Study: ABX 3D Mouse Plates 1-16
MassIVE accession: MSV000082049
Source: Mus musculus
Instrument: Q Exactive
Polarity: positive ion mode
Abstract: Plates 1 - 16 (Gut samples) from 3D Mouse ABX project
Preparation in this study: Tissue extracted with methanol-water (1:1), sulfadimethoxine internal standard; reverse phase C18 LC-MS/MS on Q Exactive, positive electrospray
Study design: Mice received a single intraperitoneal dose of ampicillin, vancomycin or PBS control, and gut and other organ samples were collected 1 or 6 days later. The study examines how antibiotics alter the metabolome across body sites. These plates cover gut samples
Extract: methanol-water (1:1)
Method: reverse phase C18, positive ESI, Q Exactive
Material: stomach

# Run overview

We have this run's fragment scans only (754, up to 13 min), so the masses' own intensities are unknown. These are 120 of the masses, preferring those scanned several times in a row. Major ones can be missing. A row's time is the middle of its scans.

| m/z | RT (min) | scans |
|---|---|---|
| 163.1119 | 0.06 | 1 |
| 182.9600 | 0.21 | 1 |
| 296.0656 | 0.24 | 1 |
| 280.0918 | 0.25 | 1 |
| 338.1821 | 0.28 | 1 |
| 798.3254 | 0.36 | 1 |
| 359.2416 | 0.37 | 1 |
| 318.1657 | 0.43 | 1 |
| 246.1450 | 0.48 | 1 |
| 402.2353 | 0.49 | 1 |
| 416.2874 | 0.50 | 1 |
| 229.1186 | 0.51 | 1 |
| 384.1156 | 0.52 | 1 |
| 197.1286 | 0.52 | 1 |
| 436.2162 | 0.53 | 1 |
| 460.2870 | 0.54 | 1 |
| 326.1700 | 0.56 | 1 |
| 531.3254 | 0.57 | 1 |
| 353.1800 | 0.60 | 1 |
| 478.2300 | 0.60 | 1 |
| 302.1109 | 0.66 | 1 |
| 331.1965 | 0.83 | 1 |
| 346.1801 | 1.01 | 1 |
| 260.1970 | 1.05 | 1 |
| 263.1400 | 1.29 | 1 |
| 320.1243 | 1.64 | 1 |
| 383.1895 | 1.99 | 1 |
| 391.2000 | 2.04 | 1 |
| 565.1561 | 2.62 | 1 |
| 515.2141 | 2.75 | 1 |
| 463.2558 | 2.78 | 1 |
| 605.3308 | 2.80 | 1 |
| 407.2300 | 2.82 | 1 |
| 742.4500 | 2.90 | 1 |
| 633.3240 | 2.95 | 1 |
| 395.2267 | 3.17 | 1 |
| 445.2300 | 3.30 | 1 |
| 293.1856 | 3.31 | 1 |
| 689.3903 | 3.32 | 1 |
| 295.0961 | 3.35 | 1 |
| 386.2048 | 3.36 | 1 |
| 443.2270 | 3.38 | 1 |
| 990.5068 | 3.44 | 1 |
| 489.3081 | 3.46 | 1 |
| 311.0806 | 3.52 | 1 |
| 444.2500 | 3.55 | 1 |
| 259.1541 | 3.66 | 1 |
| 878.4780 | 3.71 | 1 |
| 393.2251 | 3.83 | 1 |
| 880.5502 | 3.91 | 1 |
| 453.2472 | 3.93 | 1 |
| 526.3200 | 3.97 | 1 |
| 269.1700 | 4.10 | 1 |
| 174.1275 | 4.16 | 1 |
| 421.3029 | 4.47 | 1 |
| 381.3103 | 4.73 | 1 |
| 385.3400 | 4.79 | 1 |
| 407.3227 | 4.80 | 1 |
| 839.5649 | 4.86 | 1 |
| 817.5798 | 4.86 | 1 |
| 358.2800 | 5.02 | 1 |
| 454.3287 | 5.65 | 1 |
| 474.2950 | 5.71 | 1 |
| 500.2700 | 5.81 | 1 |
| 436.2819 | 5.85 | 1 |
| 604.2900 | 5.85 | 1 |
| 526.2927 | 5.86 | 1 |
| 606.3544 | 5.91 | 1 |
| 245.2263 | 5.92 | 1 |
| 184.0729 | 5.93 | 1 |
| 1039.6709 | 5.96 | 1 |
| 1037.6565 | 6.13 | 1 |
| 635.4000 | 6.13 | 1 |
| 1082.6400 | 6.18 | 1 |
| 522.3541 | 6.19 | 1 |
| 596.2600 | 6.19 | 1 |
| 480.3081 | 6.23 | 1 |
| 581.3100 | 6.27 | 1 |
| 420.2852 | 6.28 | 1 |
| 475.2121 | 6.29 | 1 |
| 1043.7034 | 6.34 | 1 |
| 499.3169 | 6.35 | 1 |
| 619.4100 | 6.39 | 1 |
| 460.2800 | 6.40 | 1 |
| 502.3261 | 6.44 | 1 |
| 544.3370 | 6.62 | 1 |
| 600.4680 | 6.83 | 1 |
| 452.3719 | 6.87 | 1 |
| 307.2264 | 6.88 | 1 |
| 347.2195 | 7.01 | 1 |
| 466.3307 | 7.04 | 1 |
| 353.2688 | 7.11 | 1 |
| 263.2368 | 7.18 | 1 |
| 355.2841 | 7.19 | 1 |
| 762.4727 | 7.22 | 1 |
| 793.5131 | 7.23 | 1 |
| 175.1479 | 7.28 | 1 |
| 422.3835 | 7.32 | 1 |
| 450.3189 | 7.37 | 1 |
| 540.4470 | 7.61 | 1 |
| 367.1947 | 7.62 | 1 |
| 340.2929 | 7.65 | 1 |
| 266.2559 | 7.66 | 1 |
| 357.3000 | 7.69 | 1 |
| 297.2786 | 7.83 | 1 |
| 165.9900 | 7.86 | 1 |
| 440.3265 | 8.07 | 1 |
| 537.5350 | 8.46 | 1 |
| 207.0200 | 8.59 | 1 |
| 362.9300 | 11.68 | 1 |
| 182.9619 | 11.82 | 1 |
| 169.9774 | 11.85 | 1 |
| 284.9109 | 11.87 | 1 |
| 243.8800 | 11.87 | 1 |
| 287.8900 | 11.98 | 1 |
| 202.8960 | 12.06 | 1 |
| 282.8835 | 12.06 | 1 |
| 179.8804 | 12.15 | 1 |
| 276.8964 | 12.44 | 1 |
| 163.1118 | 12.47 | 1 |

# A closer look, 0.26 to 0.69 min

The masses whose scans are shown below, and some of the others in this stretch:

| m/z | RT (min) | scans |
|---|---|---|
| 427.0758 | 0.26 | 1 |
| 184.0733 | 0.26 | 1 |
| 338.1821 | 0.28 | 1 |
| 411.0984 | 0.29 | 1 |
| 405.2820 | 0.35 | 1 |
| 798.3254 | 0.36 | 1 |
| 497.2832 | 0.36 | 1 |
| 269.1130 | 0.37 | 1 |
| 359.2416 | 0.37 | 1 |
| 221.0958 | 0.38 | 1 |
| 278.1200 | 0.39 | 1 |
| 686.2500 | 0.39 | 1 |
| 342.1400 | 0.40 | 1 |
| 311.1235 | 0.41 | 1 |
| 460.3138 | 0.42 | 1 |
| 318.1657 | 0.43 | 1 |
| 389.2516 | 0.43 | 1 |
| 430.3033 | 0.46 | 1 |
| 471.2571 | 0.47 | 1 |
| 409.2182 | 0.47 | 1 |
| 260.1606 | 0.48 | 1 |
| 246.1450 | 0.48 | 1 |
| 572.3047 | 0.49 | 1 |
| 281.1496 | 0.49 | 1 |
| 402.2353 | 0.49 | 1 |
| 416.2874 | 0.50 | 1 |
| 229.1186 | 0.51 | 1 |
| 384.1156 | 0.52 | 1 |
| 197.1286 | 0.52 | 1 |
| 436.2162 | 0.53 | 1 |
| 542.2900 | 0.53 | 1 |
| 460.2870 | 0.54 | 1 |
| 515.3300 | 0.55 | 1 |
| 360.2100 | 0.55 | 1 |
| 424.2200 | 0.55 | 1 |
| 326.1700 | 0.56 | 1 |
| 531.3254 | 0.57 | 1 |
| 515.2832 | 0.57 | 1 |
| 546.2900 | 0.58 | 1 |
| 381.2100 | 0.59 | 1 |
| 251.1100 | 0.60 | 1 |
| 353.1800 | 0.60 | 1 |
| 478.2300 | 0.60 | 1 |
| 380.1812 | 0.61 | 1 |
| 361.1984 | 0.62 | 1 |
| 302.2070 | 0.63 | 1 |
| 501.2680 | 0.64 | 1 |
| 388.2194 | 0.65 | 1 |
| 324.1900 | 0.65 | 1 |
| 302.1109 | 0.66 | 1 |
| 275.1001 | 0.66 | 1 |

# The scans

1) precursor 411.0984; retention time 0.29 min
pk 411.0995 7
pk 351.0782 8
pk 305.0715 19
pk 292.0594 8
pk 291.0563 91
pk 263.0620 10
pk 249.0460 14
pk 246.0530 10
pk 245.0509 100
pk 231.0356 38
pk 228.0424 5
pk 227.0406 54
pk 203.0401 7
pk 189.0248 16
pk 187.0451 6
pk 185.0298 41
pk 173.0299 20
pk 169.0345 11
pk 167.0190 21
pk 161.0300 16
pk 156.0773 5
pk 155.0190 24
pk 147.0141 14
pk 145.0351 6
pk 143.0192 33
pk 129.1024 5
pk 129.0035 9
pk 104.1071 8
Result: Losses from the precursor: C6H10O5 to 249.0460, C6H12O6 to 231.0356. Low-mass fragments fit 156.0773 C6H10N3O2+, 104.1071 C5H14NO+. No confident formula. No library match.

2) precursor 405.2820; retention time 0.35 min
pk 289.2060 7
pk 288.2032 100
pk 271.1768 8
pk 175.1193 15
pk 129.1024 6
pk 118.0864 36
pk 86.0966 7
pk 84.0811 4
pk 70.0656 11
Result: Tentative composition C17H37N6O5+. This ion alone may not settle the call.

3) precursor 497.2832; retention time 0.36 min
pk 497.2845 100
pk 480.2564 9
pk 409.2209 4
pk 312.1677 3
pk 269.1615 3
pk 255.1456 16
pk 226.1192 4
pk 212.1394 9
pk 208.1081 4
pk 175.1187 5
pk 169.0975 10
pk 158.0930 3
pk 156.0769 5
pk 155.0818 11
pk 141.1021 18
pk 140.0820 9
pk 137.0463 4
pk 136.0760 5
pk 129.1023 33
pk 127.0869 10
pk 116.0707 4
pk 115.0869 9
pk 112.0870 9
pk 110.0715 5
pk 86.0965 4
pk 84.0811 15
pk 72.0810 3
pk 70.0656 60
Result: Losses from the precursor: NH3 to 480.2564. Peaks explained: 255.1456 C11H19N4O3+, 155.0818 C7H11N2O2+, 141.1021 C7H13N2O+, 129.1023 C6H13N2O+, 84.0811 C5H10N+, 70.0656 C4H8N+. Tentatively Enterostatin, CC(N)C(=O)N1CCCC1C(=O)NCC(=O)N1CCCC1C(=O)NC(CCCNC(=N)N)C(=O)O or a related isomer (C21H36N8O6, [M+H]+). Class: Polypeptides.

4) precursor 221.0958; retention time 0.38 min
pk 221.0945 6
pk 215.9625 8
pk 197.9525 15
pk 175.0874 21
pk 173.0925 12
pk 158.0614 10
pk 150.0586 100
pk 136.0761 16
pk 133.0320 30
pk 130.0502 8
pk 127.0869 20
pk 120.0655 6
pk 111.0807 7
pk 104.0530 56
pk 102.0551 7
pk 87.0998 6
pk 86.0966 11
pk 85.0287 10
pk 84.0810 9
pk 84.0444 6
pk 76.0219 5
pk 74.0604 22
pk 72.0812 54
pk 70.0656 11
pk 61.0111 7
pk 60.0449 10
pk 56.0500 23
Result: Losses from the precursor: CH4S to 173.0925. Assigned ions: 150.0586 C5H12NO2S+, 133.0320 C5H9O2S+, 104.0530 C4H10NS+, 74.0604 C3H8NO+, 72.0812 C4H10N+, 56.0500 C3H6N+. Tentatively Alanyl-methionine, CSCCC(NC(=O)C(C)N)C(=O)O or a related isomer (C8H16N2O3S, [M+H]+). Class: Carboxylic acids and derivatives.

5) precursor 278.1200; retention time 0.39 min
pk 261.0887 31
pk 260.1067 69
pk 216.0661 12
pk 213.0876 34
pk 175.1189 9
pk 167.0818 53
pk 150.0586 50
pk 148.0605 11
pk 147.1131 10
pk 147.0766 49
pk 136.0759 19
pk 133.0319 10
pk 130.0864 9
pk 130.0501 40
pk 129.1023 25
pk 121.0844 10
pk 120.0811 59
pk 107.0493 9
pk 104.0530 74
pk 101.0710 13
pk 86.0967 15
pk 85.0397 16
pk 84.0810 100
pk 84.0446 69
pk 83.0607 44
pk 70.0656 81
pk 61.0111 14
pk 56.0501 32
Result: Low-mass fragments fit 120.0811 C8H10N+, 84.0810 C5H10N+, 84.0446 C4H6NO+, 70.0656 C4H8N+, 56.0501 C3H6N+. Commonly read as 120.0811 (phenylalanine immonium), 84.0810 (lysine or pipecolate immonium), 84.0446 (glutamate or glutamine fragment), though other structures fit. Tentative formulas, best first: C15H20NO2S+ 0.12. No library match.

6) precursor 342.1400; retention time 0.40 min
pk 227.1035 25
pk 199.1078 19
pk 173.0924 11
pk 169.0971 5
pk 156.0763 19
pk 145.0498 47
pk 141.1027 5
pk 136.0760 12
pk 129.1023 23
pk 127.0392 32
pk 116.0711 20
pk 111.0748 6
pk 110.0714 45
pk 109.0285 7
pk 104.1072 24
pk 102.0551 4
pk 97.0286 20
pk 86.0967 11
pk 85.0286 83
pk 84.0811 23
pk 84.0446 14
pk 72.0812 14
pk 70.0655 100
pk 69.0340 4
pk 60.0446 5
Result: Fragments: 145.0498 C6H9O4+, 127.0392 C6H7O3+, 109.0285 C6H5O2+, 97.0286 C5H5O2+, 85.0286 C4H5O2+, 69.0340 C4H5O+. Tentative composition C12H24NO10+.

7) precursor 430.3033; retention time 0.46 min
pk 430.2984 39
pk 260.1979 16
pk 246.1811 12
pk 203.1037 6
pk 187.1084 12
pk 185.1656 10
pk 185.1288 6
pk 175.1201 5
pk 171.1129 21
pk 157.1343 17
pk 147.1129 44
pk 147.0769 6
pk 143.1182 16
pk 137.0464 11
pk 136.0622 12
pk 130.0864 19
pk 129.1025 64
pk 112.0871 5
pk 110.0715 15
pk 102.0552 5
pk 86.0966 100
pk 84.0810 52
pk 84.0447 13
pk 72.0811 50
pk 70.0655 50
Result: Peaks explained: 129.1025 C6H13N2O+, 86.0966 C5H12N+. Tentatively CCC(C)C(N)C(=O)NC(C(=O)NC(C)C(=O)NC(CCCCN)C(=O)O)C(C)C or a related isomer (C20H39N5O5, [M+H]+). Class: Polypeptides.

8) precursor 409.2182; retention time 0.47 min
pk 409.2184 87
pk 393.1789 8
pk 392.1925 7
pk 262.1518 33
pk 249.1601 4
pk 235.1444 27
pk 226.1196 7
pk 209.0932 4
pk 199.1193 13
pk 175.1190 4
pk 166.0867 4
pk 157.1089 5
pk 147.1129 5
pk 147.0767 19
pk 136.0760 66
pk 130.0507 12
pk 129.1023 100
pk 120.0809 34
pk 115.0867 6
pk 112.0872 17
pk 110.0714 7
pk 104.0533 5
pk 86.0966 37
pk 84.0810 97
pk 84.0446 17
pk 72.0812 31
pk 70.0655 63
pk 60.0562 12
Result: Assigned ions: 136.0760 C8H10NO+, 129.1023 C6H13N2O+, 120.0809 C8H10N+, 86.0966 C5H12N+, 84.0810 C5H10N+, 70.0655 C4H8N+. Tentatively Arg-Ser-Phe, NC(N)=NCCCC(N)C(=O)NC(CO)C(=O)NC(Cc1ccccc1)C(=O)O or a related isomer (C18H28N6O5, [M+H]+).

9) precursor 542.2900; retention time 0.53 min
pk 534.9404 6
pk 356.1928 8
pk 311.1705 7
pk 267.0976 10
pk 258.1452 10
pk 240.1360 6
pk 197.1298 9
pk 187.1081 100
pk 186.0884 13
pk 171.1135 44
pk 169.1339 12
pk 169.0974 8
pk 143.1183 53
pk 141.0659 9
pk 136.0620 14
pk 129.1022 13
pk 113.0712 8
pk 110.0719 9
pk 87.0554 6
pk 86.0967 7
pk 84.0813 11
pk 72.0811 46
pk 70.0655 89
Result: Low-mass fragments fit 171.1135 C8H15N2O2+, 143.1183 C7H15N2O+, 136.0620 C5H6N5+, 72.0811 C4H10N+, 70.0655 C4H8N+. Commonly read as 70.0655 (proline immonium), though other structures fit. No confident formula. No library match.

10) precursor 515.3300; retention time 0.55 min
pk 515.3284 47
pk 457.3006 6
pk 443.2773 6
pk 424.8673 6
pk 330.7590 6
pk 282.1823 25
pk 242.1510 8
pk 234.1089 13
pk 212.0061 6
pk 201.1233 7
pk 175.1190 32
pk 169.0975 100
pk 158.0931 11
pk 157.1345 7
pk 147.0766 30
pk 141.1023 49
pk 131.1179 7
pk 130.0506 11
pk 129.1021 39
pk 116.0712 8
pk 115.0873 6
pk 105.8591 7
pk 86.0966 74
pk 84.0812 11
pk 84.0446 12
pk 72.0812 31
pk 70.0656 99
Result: Low-mass fragments fit 169.0975 C8H13N2O2+, 141.1023 C7H13N2O+, 129.1021 C6H13N2O+, 86.0966 C5H12N+, 70.0656 C4H8N+. Commonly read as 86.0966 (leucine or isoleucine immonium), 70.0656 (proline immonium), though other structures fit. No confident formula. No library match.

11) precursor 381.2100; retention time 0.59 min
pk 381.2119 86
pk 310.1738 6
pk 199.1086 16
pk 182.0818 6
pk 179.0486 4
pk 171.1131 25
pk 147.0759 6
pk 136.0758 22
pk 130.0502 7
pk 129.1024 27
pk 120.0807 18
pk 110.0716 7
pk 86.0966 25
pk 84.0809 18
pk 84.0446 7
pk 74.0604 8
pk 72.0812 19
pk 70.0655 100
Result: Tentative composition C16H30N4NaO5+. This ion alone may not settle the call.

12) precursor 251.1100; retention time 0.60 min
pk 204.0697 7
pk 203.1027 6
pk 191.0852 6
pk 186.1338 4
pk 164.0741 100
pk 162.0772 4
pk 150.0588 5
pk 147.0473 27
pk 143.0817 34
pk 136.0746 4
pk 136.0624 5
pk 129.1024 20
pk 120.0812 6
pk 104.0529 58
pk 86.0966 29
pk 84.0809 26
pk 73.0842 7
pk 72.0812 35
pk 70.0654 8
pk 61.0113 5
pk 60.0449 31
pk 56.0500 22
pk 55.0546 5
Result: Low-mass fragments fit 143.0817 C6H11N2O2+, 86.0966 C5H12N+, 84.0809 C5H10N+, 72.0812 C4H10N+, 60.0449 C2H6NO+. Commonly read as 86.0966 (leucine or isoleucine immonium), 84.0809 (lysine or pipecolate immonium), though other structures fit. No confident formula. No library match.

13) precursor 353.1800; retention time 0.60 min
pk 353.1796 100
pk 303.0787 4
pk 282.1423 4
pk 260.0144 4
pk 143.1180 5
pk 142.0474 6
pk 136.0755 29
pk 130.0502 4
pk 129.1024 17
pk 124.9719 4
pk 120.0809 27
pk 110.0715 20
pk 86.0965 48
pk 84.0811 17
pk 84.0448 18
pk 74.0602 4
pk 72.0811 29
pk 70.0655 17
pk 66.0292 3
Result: Low-mass fragments fit 136.0755 C8H10NO+, 120.0809 C8H10N+, 110.0715 C5H8N3+, 86.0965 C5H12N+, 72.0811 C4H10N+. Commonly read as 136.0755 (tyrosine immonium), 120.0809 (phenylalanine immonium), 110.0715 (histidine immonium), though other structures fit. No confident formula. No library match.

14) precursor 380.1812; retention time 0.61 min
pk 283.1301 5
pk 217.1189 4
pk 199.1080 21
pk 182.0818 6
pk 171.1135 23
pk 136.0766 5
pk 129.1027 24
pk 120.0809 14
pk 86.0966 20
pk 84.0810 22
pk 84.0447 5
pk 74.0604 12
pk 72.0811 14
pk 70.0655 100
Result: Fragment formulas: 129.1027 C6H13N2O+, 70.0655 C4H8N+. Likely Pro-Thr-Tyr, CC(O)C(NC(=O)C1CCCN1)C(=O)NC(Cc1ccc(O)cc1)C(=O)O or a close isomer (C18H25N3O6, [M+H]+). Class: Polypeptides.

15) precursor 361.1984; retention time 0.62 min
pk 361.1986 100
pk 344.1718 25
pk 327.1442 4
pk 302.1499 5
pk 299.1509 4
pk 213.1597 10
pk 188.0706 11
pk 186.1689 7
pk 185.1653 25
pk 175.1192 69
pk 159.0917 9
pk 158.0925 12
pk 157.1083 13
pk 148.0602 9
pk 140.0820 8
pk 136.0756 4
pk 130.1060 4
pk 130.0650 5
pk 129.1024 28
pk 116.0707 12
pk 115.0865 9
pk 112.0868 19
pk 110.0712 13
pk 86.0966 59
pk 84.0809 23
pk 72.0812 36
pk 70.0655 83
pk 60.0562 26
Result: Losses from the precursor: NH3 to 344.1718. Fragment formulas: 175.1192 C6H15N4O2+, 86.0966 C5H12N+, 72.0812 C4H10N+, 70.0655 C4H8N+. Tentative composition C17H25N6O3+. Class: Carboxylic acids and derivatives.
Ranked candidates for C17H24N6O3 [M+H]+:
N=C(N)NCCCC(N)C(=O)NC(Cc1c[nH]c2ccccc12)C(=O)O: 39%
tryptophylarginine, NC(N)=NCCCC(NC(=O)C(N)Cc1c[nH]c2ccccc12)C(=O)O: 3%
none of these: 58%

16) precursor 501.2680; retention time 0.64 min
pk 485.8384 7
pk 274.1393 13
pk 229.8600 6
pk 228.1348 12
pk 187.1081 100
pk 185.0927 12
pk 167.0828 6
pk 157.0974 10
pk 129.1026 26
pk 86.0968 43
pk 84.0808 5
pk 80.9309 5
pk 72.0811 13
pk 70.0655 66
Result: Fragments: 187.1081 C8H15N2O3+, 70.0655 C4H8N+. Tentative composition C21H37N6O8+. Class: Polypeptides.

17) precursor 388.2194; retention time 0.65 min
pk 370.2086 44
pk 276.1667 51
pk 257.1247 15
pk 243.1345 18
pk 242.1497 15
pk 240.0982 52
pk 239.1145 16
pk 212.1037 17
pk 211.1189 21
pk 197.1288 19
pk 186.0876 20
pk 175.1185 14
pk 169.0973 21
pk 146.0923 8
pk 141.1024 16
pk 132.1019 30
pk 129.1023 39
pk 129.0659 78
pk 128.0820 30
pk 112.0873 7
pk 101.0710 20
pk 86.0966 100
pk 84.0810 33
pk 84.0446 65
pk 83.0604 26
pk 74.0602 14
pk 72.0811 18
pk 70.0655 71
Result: Losses from the precursor: H2O to 370.2086. Peaks explained: 129.0659 C5H9N2O2+, 86.0966 C5H12N+, 84.0446 C4H6NO+, 70.0655 C4H8N+. Tentatively Gln-Gln-Leu, CC(C)CC(NC(=O)C(CCC(N)=O)NC(=O)C(N)CCC(N)=O)C(=O)O or a related isomer (C16H29N5O6, [M+H]+). Class: Polypeptides.
Ranked candidates for C16H29N5O6 [M+H]+:
Gln-Gln-Leu, CC(C)CC(NC(=O)C(CCC(N)=O)NC(=O)C(N)CCC(N)=O)C(=O)O: 43%
Gln-Gln-Ile, CCC(C)C(NC(=O)C(CCC(N)=O)NC(=O)C(N)CCC(N)=O)C(=O)O: 10%
none of these: 47%

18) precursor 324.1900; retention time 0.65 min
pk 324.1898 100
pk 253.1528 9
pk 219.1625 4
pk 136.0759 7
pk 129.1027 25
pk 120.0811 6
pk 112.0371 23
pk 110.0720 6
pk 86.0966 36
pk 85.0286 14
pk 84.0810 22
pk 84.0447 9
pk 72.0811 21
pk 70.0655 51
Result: Tentative composition C14H27N3NaO4+. This ion alone may not settle the call.

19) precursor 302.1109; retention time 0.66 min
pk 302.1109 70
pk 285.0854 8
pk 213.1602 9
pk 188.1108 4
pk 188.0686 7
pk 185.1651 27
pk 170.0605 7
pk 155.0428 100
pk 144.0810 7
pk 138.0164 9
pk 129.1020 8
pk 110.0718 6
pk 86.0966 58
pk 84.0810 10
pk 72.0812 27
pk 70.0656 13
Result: Assigned product ions: 155.0428 C4H8N2NaO3+, 86.0966 C5H12N+, 72.0812 C4H10N+. Tentatively Phe-Asn, NC(=O)CC(NC(=O)C(N)Cc1ccccc1)C(=O)O or a related isomer (C13H17N3O4, [M+Na]+). Class: Carboxylic acids and derivatives.

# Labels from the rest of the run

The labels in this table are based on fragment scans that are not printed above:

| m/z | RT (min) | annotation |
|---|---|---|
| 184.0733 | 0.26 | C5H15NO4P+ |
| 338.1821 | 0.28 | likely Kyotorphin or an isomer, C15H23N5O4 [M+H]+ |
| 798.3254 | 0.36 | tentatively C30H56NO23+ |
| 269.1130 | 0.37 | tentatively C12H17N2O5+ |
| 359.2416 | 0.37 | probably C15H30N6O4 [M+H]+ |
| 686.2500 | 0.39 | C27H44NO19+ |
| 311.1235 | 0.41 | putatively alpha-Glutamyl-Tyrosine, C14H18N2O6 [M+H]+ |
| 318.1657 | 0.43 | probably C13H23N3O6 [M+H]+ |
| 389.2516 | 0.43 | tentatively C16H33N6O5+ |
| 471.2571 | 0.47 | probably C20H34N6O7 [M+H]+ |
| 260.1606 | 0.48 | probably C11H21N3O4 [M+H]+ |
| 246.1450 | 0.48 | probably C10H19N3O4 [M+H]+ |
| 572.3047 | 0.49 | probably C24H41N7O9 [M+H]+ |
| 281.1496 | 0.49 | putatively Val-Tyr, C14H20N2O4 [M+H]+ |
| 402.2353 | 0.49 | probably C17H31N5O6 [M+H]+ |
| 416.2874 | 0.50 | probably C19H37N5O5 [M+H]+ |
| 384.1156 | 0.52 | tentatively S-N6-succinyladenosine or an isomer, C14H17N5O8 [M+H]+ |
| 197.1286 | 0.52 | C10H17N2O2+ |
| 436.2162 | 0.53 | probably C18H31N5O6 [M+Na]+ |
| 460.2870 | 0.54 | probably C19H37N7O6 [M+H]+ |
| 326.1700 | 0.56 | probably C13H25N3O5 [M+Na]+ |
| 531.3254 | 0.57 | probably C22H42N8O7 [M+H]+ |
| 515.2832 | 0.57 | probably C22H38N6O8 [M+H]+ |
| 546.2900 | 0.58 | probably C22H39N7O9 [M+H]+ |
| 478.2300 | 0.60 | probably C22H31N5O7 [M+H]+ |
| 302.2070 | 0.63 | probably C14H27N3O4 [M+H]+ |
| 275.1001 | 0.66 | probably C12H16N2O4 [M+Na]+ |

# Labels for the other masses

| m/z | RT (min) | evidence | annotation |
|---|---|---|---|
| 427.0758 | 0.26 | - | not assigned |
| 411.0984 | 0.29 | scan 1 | not assigned |
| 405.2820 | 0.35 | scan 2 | tentatively C17H37N6O5+ |
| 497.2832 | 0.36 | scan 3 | tentatively Enterostatin or an isomer, C21H36N8O6 [M+H]+ |
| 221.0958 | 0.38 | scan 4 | tentatively Alanyl-methionine or an isomer, C8H16N2O3S [M+H]+ |
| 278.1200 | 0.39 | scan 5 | not assigned |
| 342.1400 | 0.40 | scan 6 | tentatively C12H24NO10+ |
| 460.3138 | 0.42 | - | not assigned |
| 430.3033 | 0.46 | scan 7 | tentatively CCC(C)C(N)C(=O)NC(C(=O)NC(C)C(=O)NC(CCCCN)C(=O)O)C(C)C or an isomer, C20H39N5O5 [M+H]+ |
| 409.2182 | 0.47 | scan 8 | tentatively Arg-Ser-Phe or an isomer, C18H28N6O5 [M+H]+ |
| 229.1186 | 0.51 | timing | probably [M+H-NH3]+ of the molecule that gives 246.1450 (C10H19N3O4) |
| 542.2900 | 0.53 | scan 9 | not assigned |
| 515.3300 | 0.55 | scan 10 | not assigned |
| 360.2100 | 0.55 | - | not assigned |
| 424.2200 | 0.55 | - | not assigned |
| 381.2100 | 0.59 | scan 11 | tentatively C16H30N4NaO5+ |
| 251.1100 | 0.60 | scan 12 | not assigned |
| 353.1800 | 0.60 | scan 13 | not assigned |
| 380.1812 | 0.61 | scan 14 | likely Pro-Thr-Tyr or an isomer, C18H25N3O6 [M+H]+ |
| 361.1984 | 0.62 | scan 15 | tentatively C17H25N6O3+ |
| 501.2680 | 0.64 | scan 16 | tentatively C21H37N6O8+ |
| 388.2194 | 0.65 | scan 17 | tentatively Gln-Gln-Leu or an isomer, C16H29N5O6 [M+H]+ |
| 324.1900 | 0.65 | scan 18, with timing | probably [M+Na]+ of the molecule that gives 302.2070 (C14H27N3O4) |
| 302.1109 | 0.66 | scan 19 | tentatively Phe-Asn or an isomer, C13H17N3O4 [M+Na]+ |

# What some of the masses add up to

- At 0.48 min, 2 masses probably come from one molecule, C10H19N3O4: 246.1450 [M+H]+ and 229.1186 [M+H-NH3]+.
- At 0.63 min, 2 masses probably come from one molecule, C14H27N3O4: 302.2070 [M+H]+ and 324.1900 [M+Na]+.